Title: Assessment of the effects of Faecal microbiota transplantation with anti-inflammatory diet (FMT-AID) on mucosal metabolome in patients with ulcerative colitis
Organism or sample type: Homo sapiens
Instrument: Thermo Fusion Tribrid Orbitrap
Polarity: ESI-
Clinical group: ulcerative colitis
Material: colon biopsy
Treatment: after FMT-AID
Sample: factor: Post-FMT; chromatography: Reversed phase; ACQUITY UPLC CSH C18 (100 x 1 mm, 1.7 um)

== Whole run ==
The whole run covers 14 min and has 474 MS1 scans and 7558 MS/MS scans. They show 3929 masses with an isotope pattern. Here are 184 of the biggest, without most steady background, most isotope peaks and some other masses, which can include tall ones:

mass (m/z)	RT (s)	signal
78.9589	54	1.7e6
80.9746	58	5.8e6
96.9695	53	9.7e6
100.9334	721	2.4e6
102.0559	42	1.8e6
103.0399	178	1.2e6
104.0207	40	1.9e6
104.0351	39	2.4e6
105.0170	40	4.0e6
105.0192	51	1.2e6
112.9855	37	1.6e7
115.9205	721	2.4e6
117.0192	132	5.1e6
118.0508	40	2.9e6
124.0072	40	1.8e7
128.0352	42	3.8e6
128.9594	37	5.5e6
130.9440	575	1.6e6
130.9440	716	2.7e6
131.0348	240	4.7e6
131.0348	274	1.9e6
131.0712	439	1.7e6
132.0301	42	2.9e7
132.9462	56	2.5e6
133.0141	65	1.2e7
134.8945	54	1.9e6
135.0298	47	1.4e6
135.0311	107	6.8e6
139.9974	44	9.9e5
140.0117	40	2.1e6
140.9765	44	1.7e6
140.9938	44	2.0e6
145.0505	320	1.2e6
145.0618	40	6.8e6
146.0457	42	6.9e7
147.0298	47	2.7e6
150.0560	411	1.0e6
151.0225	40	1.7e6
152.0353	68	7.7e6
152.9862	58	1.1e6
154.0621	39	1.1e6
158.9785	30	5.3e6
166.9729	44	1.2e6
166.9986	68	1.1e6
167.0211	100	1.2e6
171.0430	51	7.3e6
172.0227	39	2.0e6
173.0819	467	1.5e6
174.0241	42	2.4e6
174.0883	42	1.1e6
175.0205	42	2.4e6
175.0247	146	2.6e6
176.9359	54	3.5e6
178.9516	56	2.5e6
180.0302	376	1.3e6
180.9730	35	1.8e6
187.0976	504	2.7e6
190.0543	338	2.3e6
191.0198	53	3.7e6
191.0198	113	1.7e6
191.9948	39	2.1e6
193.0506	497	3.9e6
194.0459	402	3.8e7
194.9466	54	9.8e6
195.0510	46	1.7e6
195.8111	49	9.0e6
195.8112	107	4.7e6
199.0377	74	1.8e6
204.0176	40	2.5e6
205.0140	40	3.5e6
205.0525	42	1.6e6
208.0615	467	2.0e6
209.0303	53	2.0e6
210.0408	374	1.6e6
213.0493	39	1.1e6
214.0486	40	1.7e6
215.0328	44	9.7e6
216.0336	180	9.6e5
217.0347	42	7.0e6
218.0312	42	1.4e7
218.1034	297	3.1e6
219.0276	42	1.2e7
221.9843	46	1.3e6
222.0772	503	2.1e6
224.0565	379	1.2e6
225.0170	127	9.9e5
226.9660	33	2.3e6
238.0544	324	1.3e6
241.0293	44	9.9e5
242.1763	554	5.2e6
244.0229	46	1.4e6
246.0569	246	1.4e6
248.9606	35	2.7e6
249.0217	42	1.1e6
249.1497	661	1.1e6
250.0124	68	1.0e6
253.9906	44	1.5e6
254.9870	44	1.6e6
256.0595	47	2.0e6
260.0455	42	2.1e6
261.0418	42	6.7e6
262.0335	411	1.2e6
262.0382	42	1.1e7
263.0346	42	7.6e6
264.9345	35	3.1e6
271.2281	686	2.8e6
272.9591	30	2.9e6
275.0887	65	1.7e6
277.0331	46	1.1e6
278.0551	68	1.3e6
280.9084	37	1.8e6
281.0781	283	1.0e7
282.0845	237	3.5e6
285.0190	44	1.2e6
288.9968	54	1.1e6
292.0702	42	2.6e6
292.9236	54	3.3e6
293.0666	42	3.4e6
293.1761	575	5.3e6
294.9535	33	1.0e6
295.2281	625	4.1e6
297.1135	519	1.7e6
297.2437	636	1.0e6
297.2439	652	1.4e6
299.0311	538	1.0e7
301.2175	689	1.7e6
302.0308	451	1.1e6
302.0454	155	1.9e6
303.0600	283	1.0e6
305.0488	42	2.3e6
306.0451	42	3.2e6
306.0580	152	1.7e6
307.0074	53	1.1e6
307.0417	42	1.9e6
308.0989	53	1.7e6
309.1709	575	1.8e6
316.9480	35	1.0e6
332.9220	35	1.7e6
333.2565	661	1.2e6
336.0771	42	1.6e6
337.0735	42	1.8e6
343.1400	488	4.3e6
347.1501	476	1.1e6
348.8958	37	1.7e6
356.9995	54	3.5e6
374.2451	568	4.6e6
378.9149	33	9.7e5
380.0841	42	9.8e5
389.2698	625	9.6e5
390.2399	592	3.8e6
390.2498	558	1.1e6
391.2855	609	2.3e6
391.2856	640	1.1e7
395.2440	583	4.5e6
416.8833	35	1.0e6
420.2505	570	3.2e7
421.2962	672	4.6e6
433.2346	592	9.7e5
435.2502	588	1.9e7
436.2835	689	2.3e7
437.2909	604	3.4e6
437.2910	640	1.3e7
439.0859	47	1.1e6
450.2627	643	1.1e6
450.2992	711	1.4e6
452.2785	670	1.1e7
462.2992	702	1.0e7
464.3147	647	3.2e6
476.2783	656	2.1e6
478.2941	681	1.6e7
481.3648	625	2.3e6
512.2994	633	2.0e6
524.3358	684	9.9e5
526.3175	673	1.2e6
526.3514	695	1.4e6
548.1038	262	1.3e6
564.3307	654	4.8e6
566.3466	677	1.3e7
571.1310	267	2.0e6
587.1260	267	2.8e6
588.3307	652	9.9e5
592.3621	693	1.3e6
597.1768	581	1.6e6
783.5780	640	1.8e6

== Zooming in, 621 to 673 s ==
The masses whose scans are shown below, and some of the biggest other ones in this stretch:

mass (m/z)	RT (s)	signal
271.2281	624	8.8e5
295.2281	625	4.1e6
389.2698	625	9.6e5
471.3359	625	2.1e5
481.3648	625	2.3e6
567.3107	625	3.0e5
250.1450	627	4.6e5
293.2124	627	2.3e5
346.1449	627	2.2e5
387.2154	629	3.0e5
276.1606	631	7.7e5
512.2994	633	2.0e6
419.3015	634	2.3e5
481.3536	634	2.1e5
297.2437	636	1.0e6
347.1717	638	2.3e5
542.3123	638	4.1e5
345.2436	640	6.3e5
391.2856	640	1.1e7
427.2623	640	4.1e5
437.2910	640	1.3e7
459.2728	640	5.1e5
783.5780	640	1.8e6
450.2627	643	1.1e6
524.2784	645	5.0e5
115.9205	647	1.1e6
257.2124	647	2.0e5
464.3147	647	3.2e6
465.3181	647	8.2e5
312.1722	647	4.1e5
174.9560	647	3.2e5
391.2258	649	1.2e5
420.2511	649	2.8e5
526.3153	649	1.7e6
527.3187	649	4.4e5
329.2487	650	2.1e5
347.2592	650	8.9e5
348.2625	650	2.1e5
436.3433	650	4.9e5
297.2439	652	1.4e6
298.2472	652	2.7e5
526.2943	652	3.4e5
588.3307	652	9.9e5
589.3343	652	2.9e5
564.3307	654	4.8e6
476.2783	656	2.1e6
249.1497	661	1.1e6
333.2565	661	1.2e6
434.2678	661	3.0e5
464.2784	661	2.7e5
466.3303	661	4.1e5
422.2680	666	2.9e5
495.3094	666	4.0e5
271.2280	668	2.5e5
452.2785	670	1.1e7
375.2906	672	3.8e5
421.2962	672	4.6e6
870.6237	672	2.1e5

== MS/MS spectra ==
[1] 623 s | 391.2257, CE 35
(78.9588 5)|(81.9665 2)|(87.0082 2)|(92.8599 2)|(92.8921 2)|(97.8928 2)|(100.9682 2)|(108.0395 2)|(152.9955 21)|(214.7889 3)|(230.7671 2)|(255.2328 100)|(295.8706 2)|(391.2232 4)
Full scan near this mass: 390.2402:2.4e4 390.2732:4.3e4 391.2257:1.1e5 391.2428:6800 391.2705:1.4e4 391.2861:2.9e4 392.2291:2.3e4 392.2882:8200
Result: Tentatively CPA(16:0/0:0), CCCCCCCCCCCCCCCC(=O)OCC1COP(=O)(O)O1 or a related isomer (C19H37O6P, [M-H]-). (p = 0.62). Class: Glycerophospholipids.
Peaks:
78.9588: O3P-
152.9955: C3H6O5P-
255.2328: C16H31O2- (loss of C3H5O4P)
391.2232: C19H36O6P- precursor

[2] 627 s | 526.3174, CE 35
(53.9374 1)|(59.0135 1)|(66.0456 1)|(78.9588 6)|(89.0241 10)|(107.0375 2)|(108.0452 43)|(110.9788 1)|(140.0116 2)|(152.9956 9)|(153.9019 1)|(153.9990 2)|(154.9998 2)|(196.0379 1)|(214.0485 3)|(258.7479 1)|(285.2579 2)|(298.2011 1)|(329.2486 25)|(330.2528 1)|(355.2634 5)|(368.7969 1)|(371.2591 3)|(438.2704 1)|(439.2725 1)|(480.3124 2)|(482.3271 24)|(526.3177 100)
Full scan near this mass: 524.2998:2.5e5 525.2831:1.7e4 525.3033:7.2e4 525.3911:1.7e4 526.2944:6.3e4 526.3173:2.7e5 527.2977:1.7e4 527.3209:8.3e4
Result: Ion formula C31H44NO6-; adduct and structure open. (p = 0.94).
Peaks:
89.0241: C3H5O3-
108.0452: C6H6NO-
285.2579: C21H33-
329.2486: C22H33O2- (loss of C9H11NO4)
355.2634: C24H35O2- (loss of C7H9NO4)
371.2591: C24H35O3- (loss of C7H9NO3)
482.3271: C30H44NO4- (loss of CO2)
526.3177: C31H44NO6- precursor

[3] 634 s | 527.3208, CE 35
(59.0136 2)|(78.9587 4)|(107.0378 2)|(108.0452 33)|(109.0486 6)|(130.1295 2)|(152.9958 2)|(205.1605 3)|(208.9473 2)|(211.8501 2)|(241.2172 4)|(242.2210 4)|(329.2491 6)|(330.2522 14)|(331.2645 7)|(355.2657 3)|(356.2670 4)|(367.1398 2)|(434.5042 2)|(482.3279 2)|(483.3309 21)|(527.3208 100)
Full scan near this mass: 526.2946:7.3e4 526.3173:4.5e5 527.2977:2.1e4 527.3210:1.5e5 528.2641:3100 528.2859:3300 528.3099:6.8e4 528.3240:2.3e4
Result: Ion formula C31H44NO6-; adduct and structure open. The selected precursor is its M+1 isotope peak.

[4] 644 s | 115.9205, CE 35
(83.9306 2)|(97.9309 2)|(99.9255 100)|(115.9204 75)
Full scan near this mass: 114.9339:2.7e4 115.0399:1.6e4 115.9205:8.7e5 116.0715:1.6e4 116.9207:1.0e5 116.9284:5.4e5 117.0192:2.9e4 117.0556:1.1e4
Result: Reads as inorganic or metal-containing ion. This scan alone may not settle the call. (p = 0.78)

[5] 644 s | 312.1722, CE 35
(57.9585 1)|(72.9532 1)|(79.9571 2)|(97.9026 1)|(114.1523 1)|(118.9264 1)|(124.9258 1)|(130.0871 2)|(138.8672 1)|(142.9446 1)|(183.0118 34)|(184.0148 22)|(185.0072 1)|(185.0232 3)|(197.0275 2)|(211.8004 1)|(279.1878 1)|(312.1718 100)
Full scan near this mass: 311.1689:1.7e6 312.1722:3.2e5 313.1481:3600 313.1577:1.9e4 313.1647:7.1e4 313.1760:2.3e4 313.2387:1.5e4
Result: Likely formula C17H28O3S ([M-H]-, ion C17H27O3S-). (p = 0.93) Class: Benzene and substituted derivatives. The selected precursor is its M+1 isotope peak.

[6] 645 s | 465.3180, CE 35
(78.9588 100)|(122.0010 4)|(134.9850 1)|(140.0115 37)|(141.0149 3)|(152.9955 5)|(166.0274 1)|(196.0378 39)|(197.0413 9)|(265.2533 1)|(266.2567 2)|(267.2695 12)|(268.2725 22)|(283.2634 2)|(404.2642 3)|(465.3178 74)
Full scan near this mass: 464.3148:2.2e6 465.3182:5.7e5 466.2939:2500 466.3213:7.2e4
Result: Ion formula C23H47NO6P-; adduct and structure open. (p = 0.98) Class: Glycerophospholipids. The selected precursor is its M+1 isotope peak.

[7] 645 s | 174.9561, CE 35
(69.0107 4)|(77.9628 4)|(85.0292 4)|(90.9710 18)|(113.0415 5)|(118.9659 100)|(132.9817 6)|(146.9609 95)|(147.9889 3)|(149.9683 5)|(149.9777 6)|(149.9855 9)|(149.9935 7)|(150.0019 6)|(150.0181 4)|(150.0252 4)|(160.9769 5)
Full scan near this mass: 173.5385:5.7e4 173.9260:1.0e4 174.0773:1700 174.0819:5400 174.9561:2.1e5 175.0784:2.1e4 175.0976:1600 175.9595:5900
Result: Probably not a sample metabolite as such: calcium adduct ion, CaC3H3O6-. (p = 0.89)

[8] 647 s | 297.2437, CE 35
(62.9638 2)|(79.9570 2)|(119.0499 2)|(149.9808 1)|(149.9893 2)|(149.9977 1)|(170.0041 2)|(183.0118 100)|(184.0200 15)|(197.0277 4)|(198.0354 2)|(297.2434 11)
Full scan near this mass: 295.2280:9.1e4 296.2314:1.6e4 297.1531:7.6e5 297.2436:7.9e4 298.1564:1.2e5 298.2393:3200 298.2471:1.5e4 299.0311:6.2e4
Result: Likely formula C18H34O3 ([M-H]-, ion C18H33O3-). The spectrum may be mixed.

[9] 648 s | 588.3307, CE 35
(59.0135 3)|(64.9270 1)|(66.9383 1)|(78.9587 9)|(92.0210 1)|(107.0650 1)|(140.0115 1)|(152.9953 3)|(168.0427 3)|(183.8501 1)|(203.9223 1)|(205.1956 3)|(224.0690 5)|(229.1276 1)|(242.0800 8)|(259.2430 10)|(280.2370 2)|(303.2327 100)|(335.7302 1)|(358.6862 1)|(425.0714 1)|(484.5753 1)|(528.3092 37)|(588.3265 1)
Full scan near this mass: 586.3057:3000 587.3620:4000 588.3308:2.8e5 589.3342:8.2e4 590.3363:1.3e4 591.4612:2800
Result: Lipid: LPC 20:4 (C28H50NO7P, [M+HCOO]-).
Peaks:
78.9587: O3P-
224.0690: C7H15NO5P-
242.0800: C7H17NO6P-
259.2430: C19H31-
303.2327: C20H31O2-
528.3092: C27H47NO7P- (loss of C2H4O2)
588.3265: C29H51NO9P- precursor

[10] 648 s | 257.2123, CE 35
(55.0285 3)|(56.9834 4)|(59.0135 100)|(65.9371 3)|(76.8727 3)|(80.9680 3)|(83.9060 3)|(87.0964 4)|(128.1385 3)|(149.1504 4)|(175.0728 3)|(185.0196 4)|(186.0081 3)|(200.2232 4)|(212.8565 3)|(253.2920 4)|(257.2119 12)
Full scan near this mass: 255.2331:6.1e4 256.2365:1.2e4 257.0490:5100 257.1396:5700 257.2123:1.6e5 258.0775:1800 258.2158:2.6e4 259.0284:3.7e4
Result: Ion formula C15H29O3-; adduct and structure open. (p = 0.92).
Peaks:
59.0135: C2H3O2- (loss of C13H26O)
257.2119: C15H29O3- precursor

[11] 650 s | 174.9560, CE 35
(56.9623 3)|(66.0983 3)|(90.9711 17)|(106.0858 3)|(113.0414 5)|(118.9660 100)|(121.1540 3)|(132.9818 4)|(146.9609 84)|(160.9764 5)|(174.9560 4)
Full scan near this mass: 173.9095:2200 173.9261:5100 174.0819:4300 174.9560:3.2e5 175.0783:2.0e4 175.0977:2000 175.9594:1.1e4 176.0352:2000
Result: Probably not a sample metabolite as such: calcium adduct ion, CaC3H3O6-. (p = 0.89)

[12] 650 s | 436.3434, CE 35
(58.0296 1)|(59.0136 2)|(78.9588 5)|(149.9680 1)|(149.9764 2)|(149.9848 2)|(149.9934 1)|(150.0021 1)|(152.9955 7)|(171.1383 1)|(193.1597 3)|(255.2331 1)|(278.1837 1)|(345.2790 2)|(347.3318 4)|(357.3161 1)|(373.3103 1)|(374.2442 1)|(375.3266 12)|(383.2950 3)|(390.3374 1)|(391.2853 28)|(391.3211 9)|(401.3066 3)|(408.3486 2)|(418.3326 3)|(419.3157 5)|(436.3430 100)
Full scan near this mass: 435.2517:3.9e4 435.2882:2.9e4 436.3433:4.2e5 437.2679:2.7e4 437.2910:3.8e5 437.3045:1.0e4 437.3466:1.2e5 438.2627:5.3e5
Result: Ion formula C26H46NO4-; adduct and structure open. (p = 0.95).
Peaks:
58.0296: C2H4NO-
59.0136: C2H3O2-
193.1597: C13H21O-
345.2790: C23H37O2- (loss of C3H9NO2)
347.3318: C24H43O- (loss of C2H3NO3)
357.3161: C25H41O- (loss of CH5NO3)
375.3266: C25H43O2- (loss of CH3NO2)
383.2950: C26H39O2- (loss of 2 H2O + NH3)
391.2853: C24H39O4- (loss of C2H7N)
391.3211: C25H43O3- (loss of CH3NO)
408.3486: C25H46NO3- (loss of CO)
418.3326: C26H44NO3- (loss of H2O)
419.3157: C26H43O4- (loss of NH3)
436.3430: C26H46NO4- precursor

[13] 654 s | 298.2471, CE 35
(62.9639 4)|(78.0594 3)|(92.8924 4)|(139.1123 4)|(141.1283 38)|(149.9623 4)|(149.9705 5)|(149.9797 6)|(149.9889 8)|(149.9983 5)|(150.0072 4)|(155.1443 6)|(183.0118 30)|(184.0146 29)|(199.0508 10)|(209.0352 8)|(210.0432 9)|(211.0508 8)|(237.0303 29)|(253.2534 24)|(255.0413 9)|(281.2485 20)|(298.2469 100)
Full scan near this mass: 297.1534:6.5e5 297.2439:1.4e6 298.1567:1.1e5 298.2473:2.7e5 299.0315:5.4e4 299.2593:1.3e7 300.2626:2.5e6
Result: Ion formula C18H33O3-; adduct and structure open. The selected precursor is its M+1 isotope peak.

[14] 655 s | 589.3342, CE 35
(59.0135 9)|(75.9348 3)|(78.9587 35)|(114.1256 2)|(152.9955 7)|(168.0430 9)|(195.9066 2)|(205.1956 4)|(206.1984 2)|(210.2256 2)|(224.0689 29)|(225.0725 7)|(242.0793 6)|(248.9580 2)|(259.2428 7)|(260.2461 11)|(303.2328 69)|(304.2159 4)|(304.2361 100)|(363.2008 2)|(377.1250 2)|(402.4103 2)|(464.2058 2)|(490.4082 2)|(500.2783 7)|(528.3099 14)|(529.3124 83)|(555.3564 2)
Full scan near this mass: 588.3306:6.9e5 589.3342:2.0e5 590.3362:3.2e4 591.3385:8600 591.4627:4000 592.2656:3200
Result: Ion formula C29H51NO9P-; adduct and structure open. The selected precursor is its M+1 isotope peak.

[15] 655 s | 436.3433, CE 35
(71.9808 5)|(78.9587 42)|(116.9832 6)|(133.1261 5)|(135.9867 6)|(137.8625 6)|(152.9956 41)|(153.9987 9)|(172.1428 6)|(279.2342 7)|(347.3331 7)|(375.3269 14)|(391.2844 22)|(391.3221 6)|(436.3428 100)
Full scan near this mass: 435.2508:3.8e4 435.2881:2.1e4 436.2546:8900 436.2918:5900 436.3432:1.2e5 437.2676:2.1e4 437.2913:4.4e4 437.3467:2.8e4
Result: Ion formula C26H46NO4-; adduct and structure open. This scan alone may not settle the call.

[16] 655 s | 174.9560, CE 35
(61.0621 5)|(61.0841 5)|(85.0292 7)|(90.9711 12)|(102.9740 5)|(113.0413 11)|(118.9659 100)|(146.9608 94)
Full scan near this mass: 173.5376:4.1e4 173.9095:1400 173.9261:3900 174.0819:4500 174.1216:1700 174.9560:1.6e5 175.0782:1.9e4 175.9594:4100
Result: Probably not a sample metabolite as such: calcium adduct ion, CaC3H3O6-. (p = 0.89)

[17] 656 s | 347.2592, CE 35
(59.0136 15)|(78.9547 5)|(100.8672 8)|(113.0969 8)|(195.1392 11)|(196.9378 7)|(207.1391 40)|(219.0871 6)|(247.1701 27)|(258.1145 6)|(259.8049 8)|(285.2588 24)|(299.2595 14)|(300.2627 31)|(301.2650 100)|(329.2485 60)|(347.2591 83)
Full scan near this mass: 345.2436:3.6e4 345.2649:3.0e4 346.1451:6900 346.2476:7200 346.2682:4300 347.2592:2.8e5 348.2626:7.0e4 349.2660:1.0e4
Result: Ion formula C22H35O3-; adduct and structure open. (p = 1.00).
Peaks:
59.0136: C2H3O2-
113.0969: C7H13O-
195.1392: C12H19O2- (loss of C10H16O)
207.1391: C13H19O2- (loss of C9H16O)
247.1701: C16H23O2- (loss of C6H12O)
285.2588: C21H33- (loss of CH2O3)
329.2485: C22H33O2- (loss of H2O)
347.2591: C22H35O3- precursor

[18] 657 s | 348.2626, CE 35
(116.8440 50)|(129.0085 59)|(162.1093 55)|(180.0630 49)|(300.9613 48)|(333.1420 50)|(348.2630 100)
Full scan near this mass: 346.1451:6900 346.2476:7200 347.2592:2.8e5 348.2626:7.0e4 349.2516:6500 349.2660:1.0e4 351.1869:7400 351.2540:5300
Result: Ion formula C22H35O3-; adduct and structure open. The selected precursor is its M+1 isotope peak.

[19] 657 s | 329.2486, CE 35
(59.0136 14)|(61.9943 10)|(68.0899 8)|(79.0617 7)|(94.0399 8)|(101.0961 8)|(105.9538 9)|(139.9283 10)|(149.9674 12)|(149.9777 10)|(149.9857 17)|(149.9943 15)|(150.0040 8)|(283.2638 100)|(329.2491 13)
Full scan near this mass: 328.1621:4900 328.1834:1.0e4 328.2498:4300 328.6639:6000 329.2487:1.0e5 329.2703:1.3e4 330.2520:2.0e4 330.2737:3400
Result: This mass peaks at the same time as that of scan 2, which has this ion among its fragments, so it may be a piece formed before the scan. Without that clue: Best ion formula, uncertain: C22H33O2-. May be an in-source fragment. Much of the strong signal is not assigned to this ion.

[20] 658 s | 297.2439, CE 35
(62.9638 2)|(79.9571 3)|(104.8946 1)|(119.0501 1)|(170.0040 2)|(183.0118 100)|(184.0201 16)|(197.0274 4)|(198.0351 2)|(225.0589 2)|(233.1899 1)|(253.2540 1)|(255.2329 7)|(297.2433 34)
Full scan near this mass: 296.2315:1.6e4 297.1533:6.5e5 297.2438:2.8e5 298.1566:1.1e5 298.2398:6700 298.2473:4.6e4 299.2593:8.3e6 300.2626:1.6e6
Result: Likely formula C18H34O3 ([M-H]-, ion C18H33O3-). The spectrum may be mixed.

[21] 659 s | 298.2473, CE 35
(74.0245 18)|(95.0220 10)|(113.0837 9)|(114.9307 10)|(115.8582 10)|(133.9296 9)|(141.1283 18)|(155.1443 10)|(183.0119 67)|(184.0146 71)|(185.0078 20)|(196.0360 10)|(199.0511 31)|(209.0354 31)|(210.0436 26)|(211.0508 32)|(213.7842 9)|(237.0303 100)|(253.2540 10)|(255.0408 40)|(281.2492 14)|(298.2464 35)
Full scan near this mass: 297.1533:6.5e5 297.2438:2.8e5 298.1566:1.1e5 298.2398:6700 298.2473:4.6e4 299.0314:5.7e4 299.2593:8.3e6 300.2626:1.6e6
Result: Ion formula C18H33O3-; adduct and structure open. The selected precursor is its M+1 isotope peak. The spectrum may be mixed.

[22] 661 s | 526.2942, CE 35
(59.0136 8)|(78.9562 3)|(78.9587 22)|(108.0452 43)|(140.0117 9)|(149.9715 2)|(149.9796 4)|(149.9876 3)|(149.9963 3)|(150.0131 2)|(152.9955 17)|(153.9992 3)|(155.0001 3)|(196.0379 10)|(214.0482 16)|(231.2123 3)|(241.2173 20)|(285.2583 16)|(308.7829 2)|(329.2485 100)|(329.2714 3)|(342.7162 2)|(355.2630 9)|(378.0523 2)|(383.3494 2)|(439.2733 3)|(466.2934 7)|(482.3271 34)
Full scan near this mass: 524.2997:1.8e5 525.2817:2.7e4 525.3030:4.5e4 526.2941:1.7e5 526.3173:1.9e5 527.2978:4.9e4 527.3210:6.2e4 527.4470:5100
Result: Probably LPE 22:5, C27H46NO7P, as [M-H]-. (p = 0.70) The spectrum may be mixed.
Peaks:
59.0136: C2H3O2-
78.9587: O3P-
108.0452: C6H6NO-
140.0117: C2H7NO4P-
152.9955: C3H6O5P-
196.0379: C5H11NO5P-
214.0482: C5H13NO6P-
241.2173: C15H29O2-
285.2583: C21H33-
329.2485: C22H33O2- (loss of C5H12NO5P)
355.2630: C24H35O2- (loss of C3H10NO5P)

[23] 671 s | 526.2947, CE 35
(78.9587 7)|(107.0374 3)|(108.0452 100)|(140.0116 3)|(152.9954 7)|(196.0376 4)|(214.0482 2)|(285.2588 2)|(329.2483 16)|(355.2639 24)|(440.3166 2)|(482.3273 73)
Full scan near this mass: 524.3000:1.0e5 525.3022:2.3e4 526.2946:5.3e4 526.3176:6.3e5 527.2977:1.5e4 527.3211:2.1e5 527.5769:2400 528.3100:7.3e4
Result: Probably LPE 22:5, C27H46NO7P, as [M-H]-. (p = 0.73) The spectrum may be mixed.
Peaks:
78.9587: O3P-
108.0452: C6H6NO-
152.9954: C3H6O5P-
196.0376: C5H11NO5P-
329.2483: C22H33O2- (loss of C5H12NO5P)
355.2639: C24H35O2- (loss of C3H10NO5P)

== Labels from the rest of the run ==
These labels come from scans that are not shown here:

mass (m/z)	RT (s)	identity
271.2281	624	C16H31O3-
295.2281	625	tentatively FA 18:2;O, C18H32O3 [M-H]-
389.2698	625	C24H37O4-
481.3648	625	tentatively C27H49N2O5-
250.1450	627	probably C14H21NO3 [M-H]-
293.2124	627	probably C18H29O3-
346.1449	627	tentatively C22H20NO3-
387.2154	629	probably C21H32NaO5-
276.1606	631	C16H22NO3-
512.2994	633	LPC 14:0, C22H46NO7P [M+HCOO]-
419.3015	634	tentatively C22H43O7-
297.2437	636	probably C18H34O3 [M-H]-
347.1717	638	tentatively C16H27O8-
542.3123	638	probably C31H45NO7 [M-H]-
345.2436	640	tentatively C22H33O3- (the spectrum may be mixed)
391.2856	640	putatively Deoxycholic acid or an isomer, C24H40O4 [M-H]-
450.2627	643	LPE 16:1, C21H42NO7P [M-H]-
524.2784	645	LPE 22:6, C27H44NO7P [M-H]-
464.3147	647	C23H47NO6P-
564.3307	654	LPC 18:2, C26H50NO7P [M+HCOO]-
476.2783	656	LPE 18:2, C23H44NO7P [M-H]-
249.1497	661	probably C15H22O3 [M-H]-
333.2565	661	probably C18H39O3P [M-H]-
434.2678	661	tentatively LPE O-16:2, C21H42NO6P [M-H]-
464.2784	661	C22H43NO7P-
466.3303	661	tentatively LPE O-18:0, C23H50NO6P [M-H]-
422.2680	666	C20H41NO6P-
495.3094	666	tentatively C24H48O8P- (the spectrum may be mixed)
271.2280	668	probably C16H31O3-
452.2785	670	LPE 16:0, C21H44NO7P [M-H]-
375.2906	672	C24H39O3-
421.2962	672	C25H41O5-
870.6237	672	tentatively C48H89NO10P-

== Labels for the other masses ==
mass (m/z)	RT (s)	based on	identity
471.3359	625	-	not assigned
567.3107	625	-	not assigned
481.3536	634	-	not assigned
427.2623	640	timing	probably [M+Cl]- of the molecule that gives 391.2856 (putatively Deoxycholic acid or an isomer)
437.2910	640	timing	probably [M+HCOO]- of the molecule that gives 391.2856 (putatively Deoxycholic acid or an isomer)
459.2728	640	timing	probably [M-H+HCOONa]- of the molecule that gives 391.2856 (putatively Deoxycholic acid or an isomer)
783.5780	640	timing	probably [2M-H]- of the molecule that gives 391.2856 (putatively Deoxycholic acid or an isomer)
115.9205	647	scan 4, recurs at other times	probably an inorganic or metal-containing ion (perhaps background, or a peak's tail)
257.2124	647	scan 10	C15H29O3-
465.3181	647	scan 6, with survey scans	probably an isotope peak of 464.3147
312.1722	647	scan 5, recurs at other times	perhaps an isotope peak of C17H27O3S- (perhaps background, or a peak's tail)
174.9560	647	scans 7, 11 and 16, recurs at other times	probably a calcium adduct ion (perhaps background, or a peak's tail)
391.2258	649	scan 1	tentatively CPA(16:0/0:0) or an isomer, C19H37O6P [M-H]-
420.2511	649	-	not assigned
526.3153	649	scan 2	C31H44NO6-
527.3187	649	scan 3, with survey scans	probably an isotope peak of 526.3153
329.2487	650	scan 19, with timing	C22H33O2-, probably an in-source fragment of the molecule that gives 526.3153 (C31H44NO6-)
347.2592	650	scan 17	C22H35O3-
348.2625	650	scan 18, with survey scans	probably an isotope peak of 347.2592
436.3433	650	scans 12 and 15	C26H46NO4-
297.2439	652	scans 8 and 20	probably C18H34O3 [M-H]- (the spectrum may be mixed)
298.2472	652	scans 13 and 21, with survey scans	probably an isotope peak of 297.2439
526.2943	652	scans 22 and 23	likely LPE 22:5, C27H46NO7P [M-H]- (the spectrum may be mixed)
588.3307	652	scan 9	LPC 20:4, C28H50NO7P [M+HCOO]-
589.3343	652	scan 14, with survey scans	probably an isotope peak of 588.3307

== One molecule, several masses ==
- At 640 s, 5 masses probably come from one molecule, putatively Deoxycholic acid or an isomer (C24H40O4): 391.2856 [M-H]-, 437.2910 [M+HCOO]-, 427.2623 [M+Cl]-, 459.2728 [M-H+HCOONa]- and 783.5780 [2M-H]-.